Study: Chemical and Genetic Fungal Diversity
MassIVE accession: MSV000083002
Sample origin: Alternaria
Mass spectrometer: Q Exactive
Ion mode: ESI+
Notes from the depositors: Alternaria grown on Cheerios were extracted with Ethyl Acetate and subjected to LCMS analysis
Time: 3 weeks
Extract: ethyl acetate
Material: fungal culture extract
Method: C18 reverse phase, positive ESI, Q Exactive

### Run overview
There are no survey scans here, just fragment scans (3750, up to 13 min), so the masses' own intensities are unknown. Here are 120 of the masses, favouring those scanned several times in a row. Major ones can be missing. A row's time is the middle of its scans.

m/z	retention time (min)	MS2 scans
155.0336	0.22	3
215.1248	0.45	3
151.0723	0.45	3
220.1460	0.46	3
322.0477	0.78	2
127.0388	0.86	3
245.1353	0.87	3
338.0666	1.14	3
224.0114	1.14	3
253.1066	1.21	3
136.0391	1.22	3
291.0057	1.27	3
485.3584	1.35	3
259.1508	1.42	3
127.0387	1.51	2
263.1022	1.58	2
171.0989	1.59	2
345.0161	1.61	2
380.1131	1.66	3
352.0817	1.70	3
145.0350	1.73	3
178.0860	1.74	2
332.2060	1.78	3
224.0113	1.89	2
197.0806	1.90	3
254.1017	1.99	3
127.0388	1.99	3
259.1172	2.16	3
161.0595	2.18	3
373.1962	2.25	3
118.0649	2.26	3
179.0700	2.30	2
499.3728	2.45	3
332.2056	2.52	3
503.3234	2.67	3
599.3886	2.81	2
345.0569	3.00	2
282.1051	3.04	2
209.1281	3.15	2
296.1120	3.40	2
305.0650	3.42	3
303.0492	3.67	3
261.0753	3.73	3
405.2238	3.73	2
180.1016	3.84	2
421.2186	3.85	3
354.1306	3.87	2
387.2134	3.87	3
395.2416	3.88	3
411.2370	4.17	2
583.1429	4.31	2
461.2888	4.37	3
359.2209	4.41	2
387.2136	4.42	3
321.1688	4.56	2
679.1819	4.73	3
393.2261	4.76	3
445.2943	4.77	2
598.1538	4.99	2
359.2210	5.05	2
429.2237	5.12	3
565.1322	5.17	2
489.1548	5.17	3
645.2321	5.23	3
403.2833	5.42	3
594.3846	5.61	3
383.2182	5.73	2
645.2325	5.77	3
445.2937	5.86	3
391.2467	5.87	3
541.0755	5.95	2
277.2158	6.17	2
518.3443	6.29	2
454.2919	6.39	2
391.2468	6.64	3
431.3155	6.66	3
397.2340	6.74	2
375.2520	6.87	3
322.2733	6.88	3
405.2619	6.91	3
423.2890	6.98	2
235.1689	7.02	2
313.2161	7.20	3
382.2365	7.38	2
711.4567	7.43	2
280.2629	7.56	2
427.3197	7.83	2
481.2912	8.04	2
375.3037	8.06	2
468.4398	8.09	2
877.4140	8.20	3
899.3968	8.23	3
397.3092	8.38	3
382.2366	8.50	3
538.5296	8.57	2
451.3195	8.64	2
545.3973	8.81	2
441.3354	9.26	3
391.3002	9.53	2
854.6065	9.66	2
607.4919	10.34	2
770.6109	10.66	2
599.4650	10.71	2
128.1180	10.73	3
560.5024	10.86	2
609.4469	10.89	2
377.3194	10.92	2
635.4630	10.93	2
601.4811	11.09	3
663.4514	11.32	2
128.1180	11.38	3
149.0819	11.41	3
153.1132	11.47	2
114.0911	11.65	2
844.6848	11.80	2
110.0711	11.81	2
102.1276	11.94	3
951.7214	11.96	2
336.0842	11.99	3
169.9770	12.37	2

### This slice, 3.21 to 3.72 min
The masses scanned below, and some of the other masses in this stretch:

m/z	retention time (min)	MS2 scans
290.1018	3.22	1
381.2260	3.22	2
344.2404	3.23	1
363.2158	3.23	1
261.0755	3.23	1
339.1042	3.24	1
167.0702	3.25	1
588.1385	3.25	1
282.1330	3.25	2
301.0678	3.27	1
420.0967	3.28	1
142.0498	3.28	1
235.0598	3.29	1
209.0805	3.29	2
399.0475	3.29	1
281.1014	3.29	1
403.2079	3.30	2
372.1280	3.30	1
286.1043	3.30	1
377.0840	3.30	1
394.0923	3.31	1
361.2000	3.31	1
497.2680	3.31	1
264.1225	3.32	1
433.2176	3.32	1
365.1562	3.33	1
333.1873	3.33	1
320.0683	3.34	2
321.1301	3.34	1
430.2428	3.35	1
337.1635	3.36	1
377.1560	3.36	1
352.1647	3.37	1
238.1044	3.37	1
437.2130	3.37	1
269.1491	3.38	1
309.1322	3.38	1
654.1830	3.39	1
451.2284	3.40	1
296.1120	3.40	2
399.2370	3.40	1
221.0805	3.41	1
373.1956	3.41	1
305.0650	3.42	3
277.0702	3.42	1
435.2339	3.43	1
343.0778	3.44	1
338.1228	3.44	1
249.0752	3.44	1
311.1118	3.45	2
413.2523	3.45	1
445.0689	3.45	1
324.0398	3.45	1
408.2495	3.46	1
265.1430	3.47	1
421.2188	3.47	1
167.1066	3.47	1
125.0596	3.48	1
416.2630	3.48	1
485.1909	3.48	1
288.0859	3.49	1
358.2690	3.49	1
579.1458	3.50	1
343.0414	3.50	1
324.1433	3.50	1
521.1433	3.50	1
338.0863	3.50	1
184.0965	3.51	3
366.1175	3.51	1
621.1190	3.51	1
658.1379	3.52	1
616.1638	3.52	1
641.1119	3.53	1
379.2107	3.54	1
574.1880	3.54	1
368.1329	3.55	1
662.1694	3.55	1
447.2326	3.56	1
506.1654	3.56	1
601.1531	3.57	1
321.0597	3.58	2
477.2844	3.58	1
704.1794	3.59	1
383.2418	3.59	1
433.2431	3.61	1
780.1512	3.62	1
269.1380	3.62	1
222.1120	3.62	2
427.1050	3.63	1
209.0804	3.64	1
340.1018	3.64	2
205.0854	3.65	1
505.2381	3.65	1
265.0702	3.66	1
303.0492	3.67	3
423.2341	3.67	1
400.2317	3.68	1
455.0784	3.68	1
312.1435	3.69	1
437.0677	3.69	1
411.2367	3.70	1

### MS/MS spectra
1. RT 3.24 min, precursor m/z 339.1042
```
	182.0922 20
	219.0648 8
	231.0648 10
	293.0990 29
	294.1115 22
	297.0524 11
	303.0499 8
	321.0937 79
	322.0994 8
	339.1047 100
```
Precursor loses H2O to 321.0937, CH2O2 to 293.0990. Best ion formula, uncertain: C14H20NaO8+. Estimated probability 0.84.

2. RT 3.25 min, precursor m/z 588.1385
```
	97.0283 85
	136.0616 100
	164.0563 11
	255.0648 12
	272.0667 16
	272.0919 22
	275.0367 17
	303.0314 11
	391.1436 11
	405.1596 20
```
Level 4: C23H19F2N9O8 | [M+H]+.

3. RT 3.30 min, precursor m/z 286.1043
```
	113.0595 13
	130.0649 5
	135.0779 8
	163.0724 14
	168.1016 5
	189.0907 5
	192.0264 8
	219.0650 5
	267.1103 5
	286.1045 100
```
Ion C14H17NNaO4+, likely [M+Na]+ of C14H17NO4; structure open. Estimated probability 0.96.

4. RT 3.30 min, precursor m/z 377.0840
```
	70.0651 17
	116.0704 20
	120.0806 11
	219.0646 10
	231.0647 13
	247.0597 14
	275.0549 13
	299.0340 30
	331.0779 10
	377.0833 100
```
Precursor loses CH2O2 to 331.0779. Small ions: 120.0806 C8H10N+, 116.0704 C5H10NO2+, 70.0651 C4H8N+. Possible markers: 120.0806 (phenylalanine immonium), 70.0651 (proline immonium).

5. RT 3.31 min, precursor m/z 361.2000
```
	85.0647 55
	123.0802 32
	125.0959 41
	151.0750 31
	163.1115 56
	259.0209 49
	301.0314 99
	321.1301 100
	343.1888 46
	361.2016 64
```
Precursor loses H2O to 343.1888. Composition C21H29O5+; not identified further. Estimated probability 0.98.
Chance of each structure:
  Tricycloalterfurene B, CC(=CC1CC2(C)OC3=C(CC2O1)C(=O)CCC3O)CC=CC(C)(C)OO as [M+H-H2O]+ (0.06)
  Tricycloalternarene N, CC(=CCCC(C)C1=CCC2(C)OC3=C(CC12)C(=O)C(O)CC3)C(=O)O as [M+H]+ (0.04)
  something else (0.90)

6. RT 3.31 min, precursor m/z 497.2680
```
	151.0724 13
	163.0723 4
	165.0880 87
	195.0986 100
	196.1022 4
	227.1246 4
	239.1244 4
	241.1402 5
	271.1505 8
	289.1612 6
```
Unknown.

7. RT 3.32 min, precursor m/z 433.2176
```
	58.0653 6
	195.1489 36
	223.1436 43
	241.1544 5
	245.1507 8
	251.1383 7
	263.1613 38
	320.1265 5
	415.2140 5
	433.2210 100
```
Best ion formula, uncertain: C22H34NaO7+. This scan alone may not settle the call.

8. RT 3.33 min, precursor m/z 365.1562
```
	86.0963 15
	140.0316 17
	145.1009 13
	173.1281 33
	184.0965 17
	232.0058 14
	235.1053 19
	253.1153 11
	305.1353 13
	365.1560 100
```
Precursor loses C2H4O2 to 305.1353. Small ions: 173.1281 C8H17N2O2+, 145.1009 C11H13+, 86.0963 C5H12N+. Possible markers: 86.0963 (leucine or isoleucine immonium).

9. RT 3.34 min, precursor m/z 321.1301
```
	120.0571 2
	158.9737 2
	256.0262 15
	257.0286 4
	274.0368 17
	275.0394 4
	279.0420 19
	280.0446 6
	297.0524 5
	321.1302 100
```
Composition C15H22NaO6+; not identified further. This ion alone may not settle the call.

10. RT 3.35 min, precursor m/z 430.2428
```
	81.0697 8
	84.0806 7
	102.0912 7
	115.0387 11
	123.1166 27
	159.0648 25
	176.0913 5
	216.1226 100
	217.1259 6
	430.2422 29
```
Likely COC(=O)CCC(=O)OCCN1C(C)(C)CC(OC(=O)CCC(=O)OC)CC1(C)C (C21H35NO8, [M+H]+). Estimated probability 0.78.
Chance of each structure for C21H35NO8 [M+H]+:
  COC(=O)CCC(=O)OCCN1C(C)(C)CC(OC(=O)CCC(=O)OC)CC1(C)C (0.78)
  something else (0.22)

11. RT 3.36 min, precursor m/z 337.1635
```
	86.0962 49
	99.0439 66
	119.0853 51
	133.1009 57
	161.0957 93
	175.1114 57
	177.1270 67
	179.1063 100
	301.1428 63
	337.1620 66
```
Precursor loses 2 H2O to 301.1428, C6H10O5 to 175.1114. Small ions: 133.1009 C10H13+, 119.0853 C9H11+, 99.0439 C5H7O2+, 86.0962 C5H12N+. Possible markers: 86.0962 (leucine or isoleucine immonium).

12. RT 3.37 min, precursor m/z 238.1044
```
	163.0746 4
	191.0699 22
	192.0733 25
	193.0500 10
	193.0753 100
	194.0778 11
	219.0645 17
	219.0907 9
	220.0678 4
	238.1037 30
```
Composition C10H17NNaO4+; not identified further. This ion alone may not settle the call.

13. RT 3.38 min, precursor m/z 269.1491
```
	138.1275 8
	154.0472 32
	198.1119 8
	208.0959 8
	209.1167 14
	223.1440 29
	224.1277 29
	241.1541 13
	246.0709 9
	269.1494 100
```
Precursor loses CO to 241.1541, CH3NO to 224.1277, CH2O2 to 223.1440. Best ion formula, uncertain: C13H21N2O4+. Estimated probability 0.77.

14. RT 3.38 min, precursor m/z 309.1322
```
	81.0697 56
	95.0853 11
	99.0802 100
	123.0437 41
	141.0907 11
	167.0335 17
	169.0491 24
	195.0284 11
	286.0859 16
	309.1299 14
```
Tentatively 11-Hydroxycurvularin, CC1CCCC(O)CC(=O)c2c(O)cc(O)cc2CC(=O)O1 (C16H20O6, [M+H]+). Estimated probability 0.68.
Chance of each structure for C16H20O6 [M+H]+:
  11-Hydroxycurvularin, CC1CCCC(O)CC(=O)c2c(O)cc(O)cc2CC(=O)O1 (0.68)
  Curvulone C, CC1CCCC(CC(=O)c2c(O)cc(O)cc2CC(=O)O)O1 (0.09)
  Sumalactone D, CC(O)C1CCCCC(=O)c2c(O)cc(O)cc2CC(=O)O1 (0.04)
  something else (0.19)

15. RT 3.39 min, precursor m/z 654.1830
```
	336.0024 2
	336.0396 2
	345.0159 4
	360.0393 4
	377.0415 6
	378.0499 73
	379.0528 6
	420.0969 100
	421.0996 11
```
Ranked ion formulas (unconfirmed): C36H29N3NaO8+, score 0.43.

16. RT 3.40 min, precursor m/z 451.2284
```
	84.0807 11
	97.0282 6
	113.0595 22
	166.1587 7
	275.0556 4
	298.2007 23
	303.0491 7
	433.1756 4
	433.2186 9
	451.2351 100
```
Precursor loses H2O to 433.2186. Small ions: 166.1587 C11H20N+, 113.0595 C6H9O2+, 97.0282 C5H5O2+, 84.0807 C5H10N+. Possible markers: 84.0807 (lysine or pipecolate immonium).

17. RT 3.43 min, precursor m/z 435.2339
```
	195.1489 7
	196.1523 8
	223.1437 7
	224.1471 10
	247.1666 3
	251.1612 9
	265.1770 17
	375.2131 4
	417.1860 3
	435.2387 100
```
Precursor loses C2H4O2 to 375.2131.

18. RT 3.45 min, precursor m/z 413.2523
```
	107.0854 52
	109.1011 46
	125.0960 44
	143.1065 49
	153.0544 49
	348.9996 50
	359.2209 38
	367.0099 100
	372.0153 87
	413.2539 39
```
Precursor loses 3 H2O to 359.2209. Small ions: 153.0544 C8H9O3+, 143.1065 C8H15O2+, 125.0960 C8H13O+, 109.1011 C8H13+, 107.0854 C8H11+.

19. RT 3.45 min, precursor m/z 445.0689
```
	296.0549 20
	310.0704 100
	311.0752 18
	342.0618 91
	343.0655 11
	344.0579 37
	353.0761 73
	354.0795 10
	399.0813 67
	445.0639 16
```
Ranked ion formulas (unconfirmed): C20H17N2O8S+, score 0.54. Top candidate: [M+H]+ of C20H16N2O8S.

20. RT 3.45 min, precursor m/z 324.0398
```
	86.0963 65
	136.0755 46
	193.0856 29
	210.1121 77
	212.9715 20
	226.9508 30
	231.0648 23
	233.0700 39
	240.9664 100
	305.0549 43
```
Small ions: 136.0755 C8H10NO+, 86.0963 C5H12N+. Possible markers: 136.0755 (tyrosine immonium), 86.0963 (leucine or isoleucine immonium).

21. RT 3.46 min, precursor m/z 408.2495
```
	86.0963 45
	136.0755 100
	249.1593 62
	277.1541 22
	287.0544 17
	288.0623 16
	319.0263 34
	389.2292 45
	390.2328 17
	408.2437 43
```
Best ion formula, uncertain: C21H34N3O5+. Estimated probability 0.58.
Chance of each structure for C21H33N3O5 [M+H]+:
  Neurotensin 11-13, CCC(C)C(NC(=O)C(N)Cc1ccc(O)cc1)C(=O)NC(CC(C)C)C(=O)O (0.14)
  Leu-Tyr-Leu, CC(C)CC(N)C(=O)NC(Cc1ccc(O)cc1)C(=O)NC(CC(C)C)C(=O)O (0.10)
  Tyr-Leu-Leu, CC(C)CC(NC(=O)C(CC(C)C)NC(=O)C(N)Cc1ccc(O)cc1)C(=O)O (0.09)
  Leu-Tyr-Ile, CCC(C)C(NC(=O)C(Cc1ccc(O)cc1)NC(=O)C(N)CC(C)C)C(=O)O (0.07)
  Tyr-Leu-Ile, CCC(C)C(NC(=O)C(CC(C)C)NC(=O)C(N)Cc1ccc(O)cc1)C(=O)O (0.05)
  something else (0.55)

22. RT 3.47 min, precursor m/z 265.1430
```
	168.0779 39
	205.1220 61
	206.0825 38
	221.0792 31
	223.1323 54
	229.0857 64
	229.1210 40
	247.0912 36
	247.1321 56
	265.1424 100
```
Precursor loses H2O to 247.1321, 2 H2O to 229.1210, C2H2O to 223.1323, C2H4O2 to 205.1220. Ion C15H21O4+, likely [M+H]+ of C15H20O4; structure open. Estimated probability 0.92.
Chance of each structure for C15H20O4 [M+H]+:
  Coronopilin, C=C1C(=O)OC2C1CCC(C)C1(O)CCC(=O)C21C (0.05)
  Burrodin, C=C1C(=O)OC2CC(C)C3C(O)CC(=O)C3(C)CC12 (0.04)
  Curcolonol, Cc1coc2c1C(=O)C1C(C)(O)CCC(O)C1(C)C2 (0.04)
  something else (0.87)

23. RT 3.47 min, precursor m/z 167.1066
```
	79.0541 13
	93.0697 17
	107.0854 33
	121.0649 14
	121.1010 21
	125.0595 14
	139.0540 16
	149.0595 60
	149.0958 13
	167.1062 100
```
Precursor loses H2O to 149.0958, C3H6 to 125.0595, C2H6O to 121.0649, C2H4O2 to 107.0854. Composition C10H15O2+; not identified further. Estimated probability 1.00.

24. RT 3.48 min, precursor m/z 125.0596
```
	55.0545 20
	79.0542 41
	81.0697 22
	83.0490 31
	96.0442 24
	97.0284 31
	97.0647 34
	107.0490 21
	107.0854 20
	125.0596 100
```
Precursor loses CO to 97.0647, C2H4 to 97.0284, C2H2O to 83.0490, CH2O2 to 79.0542. Small ions: 97.0647 C6H9O+, 97.0284 C5H5O2+, 96.0442 C5H6NO+, 83.0490 C5H7O+, 79.0542 C6H7+.

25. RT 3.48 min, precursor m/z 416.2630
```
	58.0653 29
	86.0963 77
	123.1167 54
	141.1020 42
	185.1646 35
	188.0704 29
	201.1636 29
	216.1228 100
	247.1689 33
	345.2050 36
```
Best ion formula, uncertain: C21H38NO7+. This scan alone may not settle the call. Estimated probability 0.76.

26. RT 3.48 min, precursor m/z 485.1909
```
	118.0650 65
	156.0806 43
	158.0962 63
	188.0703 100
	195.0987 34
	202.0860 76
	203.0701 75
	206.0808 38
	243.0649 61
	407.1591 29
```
Tentatively CC(=O)OC(c1ccccc1)C(NC(=O)C1(N)CCC(O)(c2ccccc2)C1OC(C)=O)C(=O)O or a related isomer (C25H28N2O8, [M+H]+). Estimated probability 0.52. Likely class: Carboxylic acids and derivatives.
Chance of each structure for C25H28N2O8 [M+H]+:
  CC(=O)OC(c1ccccc1)C(NC(=O)C1(N)CCC(O)(c2ccccc2)C1OC(C)=O)C(=O)O (0.38)
  something else (0.62)

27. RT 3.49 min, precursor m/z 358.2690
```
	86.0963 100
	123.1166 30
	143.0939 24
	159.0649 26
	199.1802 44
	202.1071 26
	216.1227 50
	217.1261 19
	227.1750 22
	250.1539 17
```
Tentatively Leu-Leu-Ile, CCC(C)C(NC(=O)C(CC(C)C)NC(=O)C(N)CC(C)C)C(=O)O or a related isomer (C18H35N3O4, [M+H]+). Estimated probability 0.51.

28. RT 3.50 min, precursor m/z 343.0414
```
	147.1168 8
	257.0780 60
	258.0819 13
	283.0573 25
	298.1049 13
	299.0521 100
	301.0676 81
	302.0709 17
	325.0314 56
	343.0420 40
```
Precursor loses H2O to 325.0314, CO2 to 299.0521. Ion C15H12NaO8+, likely [M+Na]+ of C15H12O8; structure open.

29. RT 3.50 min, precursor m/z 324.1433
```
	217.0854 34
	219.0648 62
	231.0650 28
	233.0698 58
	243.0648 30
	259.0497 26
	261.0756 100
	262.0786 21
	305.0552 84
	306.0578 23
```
Best ion formula, uncertain: C16H22NO6+.

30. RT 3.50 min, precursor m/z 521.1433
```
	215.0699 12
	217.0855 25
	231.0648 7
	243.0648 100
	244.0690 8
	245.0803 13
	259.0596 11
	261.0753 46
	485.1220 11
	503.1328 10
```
Precursor loses 2 H2O to 485.1220. Best ion formula, uncertain: C28H25O10+. Estimated probability 0.81.

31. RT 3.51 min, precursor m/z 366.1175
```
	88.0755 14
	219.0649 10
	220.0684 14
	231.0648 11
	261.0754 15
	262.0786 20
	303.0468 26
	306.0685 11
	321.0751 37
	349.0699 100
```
Likely metal adduct ion. Estimated probability 0.51.

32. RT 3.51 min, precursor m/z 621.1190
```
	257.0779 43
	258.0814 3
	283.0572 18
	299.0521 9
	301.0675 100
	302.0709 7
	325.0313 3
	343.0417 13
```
Best ion formula, uncertain: C29H26NaO14+. This ion alone may not settle the call. Estimated probability 0.79.

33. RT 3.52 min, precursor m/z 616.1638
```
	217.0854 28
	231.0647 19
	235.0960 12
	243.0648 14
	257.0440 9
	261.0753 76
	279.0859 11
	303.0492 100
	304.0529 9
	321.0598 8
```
Ion C29H30NO14+, likely [M+NH4]+ of C29H26O14; structure open. This scan alone may not settle the call. Estimated probability 0.78.

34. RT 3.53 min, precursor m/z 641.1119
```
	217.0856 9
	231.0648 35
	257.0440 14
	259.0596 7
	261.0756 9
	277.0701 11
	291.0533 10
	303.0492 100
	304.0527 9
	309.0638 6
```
Best ion formula, uncertain: C30H25O16+. Estimated probability 0.85.

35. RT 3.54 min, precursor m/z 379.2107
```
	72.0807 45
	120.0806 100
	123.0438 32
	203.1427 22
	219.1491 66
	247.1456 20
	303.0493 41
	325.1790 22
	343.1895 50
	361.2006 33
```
Precursor loses H2O to 361.2006, 2 H2O to 343.1895, 3 H2O to 325.1790. Small ions: 123.0438 C7H7O2+, 120.0806 C8H10N+, 72.0807 C4H10N+. Possible markers: 120.0806 (phenylalanine immonium).

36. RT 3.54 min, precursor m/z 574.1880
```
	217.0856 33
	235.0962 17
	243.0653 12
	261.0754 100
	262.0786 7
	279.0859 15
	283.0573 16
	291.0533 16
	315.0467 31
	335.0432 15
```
Best ion formula, uncertain: C28H32NO12+. This ion alone may not settle the call. Estimated probability 0.56.

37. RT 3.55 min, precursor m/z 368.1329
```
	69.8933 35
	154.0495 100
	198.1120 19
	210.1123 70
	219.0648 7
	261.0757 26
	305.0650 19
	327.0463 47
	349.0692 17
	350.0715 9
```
Best ion formula, uncertain: C17H22NO8+. This scan alone may not settle the call. Estimated probability 0.81.

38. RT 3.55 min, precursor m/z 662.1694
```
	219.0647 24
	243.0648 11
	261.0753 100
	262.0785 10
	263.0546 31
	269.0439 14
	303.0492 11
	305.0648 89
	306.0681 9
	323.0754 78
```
Best ion formula, uncertain: C30H32NO16+. This ion alone may not settle the call. Estimated probability 0.58.

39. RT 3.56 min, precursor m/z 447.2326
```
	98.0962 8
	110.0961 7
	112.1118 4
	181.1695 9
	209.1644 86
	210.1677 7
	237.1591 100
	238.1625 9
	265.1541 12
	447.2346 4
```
Small ions: 110.0961 C7H12N+, 98.0962 C6H12N+. Ranked ion formulas (unconfirmed): C20H35N2O9+, score 0.73.

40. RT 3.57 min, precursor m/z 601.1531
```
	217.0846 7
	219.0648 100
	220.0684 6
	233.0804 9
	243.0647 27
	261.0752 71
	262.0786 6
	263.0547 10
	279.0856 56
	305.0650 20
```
Best ion formula, uncertain: C29H29O14+. Estimated probability 0.80.

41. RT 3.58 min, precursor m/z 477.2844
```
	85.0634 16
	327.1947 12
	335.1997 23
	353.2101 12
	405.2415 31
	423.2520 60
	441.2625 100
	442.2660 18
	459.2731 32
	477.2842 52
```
Composition C27H41O7+; not identified further. Estimated probability 1.00.

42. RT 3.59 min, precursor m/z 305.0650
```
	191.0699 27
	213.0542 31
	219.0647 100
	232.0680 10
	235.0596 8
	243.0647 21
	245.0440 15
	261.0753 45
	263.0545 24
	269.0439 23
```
Composition C15H13O7+; not identified further. Estimated probability 1.00.

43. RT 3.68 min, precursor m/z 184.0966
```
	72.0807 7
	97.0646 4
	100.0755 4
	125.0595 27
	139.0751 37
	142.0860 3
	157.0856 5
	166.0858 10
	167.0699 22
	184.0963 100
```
Ion C9H14NO3+, likely [M+H]+ of C9H13NO3; structure open. Estimated probability 0.92.
Chance of each structure for C9H13NO3 [M+H]+:
  3-Aipta, CC(=O)C1=C(O)C(C(C)C)NC1=O (0.15)
  something else (0.85)

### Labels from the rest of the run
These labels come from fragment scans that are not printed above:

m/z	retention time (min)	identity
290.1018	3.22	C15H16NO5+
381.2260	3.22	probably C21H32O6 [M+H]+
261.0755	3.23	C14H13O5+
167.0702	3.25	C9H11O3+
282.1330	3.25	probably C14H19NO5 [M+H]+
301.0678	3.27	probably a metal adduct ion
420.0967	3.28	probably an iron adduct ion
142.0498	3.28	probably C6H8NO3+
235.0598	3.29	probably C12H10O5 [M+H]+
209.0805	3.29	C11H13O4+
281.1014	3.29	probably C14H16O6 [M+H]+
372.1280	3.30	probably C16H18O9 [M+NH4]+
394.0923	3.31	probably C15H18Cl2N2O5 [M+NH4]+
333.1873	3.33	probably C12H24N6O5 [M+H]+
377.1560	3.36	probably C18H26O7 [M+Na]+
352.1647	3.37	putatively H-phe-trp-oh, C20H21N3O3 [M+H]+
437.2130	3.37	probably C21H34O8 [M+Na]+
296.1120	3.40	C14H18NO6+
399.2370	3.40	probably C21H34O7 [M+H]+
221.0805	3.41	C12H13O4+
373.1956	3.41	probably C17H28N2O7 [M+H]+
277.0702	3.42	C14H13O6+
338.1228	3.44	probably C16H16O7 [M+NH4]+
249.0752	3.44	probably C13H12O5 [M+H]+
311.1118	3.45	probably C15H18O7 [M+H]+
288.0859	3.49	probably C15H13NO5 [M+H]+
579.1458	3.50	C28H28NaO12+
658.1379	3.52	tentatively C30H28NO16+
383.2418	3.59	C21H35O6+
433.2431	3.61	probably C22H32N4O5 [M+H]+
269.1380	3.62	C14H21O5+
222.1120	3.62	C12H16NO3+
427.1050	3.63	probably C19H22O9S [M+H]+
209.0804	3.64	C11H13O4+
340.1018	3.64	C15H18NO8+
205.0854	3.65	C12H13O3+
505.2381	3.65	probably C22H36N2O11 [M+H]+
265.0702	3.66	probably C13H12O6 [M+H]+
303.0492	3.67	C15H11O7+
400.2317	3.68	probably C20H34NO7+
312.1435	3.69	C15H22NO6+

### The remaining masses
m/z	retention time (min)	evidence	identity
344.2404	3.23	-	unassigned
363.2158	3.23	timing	probably [M+H-H2O]+ of the molecule that gives 381.2260 (C21H32O6)
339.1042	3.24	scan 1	tentatively C14H20NaO8+
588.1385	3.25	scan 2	probably C23H19F2N9O8 [M+H]+
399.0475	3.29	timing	probably [M+Na]+ of the molecule that gives 394.0923 (C15H18Cl2N2O5)
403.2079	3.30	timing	probably [M+Na]+ of the molecule that gives 381.2260 (C21H32O6)
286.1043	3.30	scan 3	probably C14H17NO4 [M+Na]+
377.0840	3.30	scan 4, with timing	probably [M+Na]+ of the molecule that gives 372.1280 (C16H18O9)
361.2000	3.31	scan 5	C21H29O5+
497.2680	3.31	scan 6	unassigned
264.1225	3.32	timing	probably [M+H]+ of the molecule that gives 286.1043 (C14H17NO4)
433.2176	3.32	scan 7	tentatively C22H34NaO7+
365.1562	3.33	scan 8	unassigned
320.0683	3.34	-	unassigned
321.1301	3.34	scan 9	probably C15H22NaO6+
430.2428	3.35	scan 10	likely COC(=O)CCC(=O)OCCN1C(C)(C)CC(OC(=O)CCC(=O)OC)CC1(C)C, C21H35NO8 [M+H]+, usually a lab contaminant
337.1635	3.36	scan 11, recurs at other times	unassigned (perhaps background, or a peak's tail)
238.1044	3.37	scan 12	probably C10H17NNaO4+
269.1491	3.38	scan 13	tentatively C13H21N2O4+
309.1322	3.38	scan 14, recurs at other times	tentatively 11-Hydroxycurvularin, C16H20O6 [M+H]+ (perhaps background, or a peak's tail)
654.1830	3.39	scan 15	unassigned
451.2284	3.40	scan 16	unassigned
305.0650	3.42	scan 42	C15H13O7+
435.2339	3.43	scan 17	unassigned
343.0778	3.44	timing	probably [M+Na]+ of the molecule that gives 338.1228 (C16H16O7)
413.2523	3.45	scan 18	unassigned
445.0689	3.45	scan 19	unassigned
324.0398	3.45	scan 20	unassigned
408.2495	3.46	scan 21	tentatively C21H34N3O5+
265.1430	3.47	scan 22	probably C15H20O4 [M+H]+
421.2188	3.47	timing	probably [M+Na]+ of the molecule that gives 399.2370 (C21H34O7)
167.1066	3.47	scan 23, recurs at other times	C10H15O2+ (perhaps background, or a peak's tail)
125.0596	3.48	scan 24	unassigned
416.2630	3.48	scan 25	tentatively C21H38NO7+
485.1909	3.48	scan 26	tentatively CC(=O)OC(c1ccccc1)C(NC(=O)C1(N)CCC(O)(c2ccccc2)C1OC(C)=O)C(=O)O or an isomer, C25H28N2O8 [M+H]+
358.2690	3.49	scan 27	tentatively Leu-Leu-Ile or an isomer, C18H35N3O4 [M+H]+
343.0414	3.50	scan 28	probably C15H12O8 [M+Na]+
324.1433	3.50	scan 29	tentatively C16H22NO6+
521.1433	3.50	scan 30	tentatively C28H25O10+
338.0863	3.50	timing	probably [M+NH4]+ of the molecule that gives 343.0414 (C15H12O8)
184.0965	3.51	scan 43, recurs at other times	probably C9H13NO3 [M+H]+ (perhaps background, or a peak's tail)
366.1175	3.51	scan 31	probably a metal adduct ion
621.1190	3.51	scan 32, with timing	probably [M+Na]+ of the molecule that gives 616.1638 (C29H26O14)
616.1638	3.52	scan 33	probably C29H26O14 [M+NH4]+
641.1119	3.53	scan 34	tentatively C30H25O16+
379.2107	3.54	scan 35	unassigned
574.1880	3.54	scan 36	tentatively C28H32NO12+
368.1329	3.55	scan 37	tentatively C17H22NO8+
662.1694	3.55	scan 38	tentatively C30H32NO16+
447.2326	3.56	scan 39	unassigned
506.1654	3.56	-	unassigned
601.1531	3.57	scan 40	tentatively C29H29O14+
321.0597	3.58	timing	probably [M+H]+ of the molecule that gives 343.0414 (C15H12O8)
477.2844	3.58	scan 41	C27H41O7+
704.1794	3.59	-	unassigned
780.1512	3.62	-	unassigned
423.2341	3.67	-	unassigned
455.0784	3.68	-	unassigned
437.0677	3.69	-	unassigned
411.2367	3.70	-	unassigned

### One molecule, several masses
- At 3.22 min, 3 masses probably come from one molecule, C21H32O6: 381.2260 [M+H]+, 403.2079 [M+Na]+ and 363.2158 [M+H-H2O]+.
- At 3.30 min, 2 masses probably come from one molecule, C16H18O9: 372.1280 [M+NH4]+ and 377.0840 [M+Na]+.
- At 3.30 min, 2 masses probably come from one molecule, C14H17NO4: 286.1043 [M+Na]+ and 264.1225 [M+H]+.
- At 3.31 min, 2 masses probably come from one molecule, C15H18Cl2N2O5: 394.0923 [M+NH4]+ and 399.0475 [M+Na]+.
- At 3.40 min, 2 masses probably come from one molecule, C21H34O7: 399.2370 [M+H]+ and 421.2188 [M+Na]+.
- At 3.44 min, 2 masses probably come from one molecule, C16H16O7: 338.1228 [M+NH4]+ and 343.0778 [M+Na]+.
- At 3.50 min, 3 masses probably come from one molecule, C15H12O8: 343.0414 [M+Na]+, 321.0597 [M+H]+ and 338.0863 [M+NH4]+.
- At 3.52 min, 2 masses probably come from one molecule, C29H26O14: 616.1638 [M+NH4]+ and 621.1190 [M+Na]+.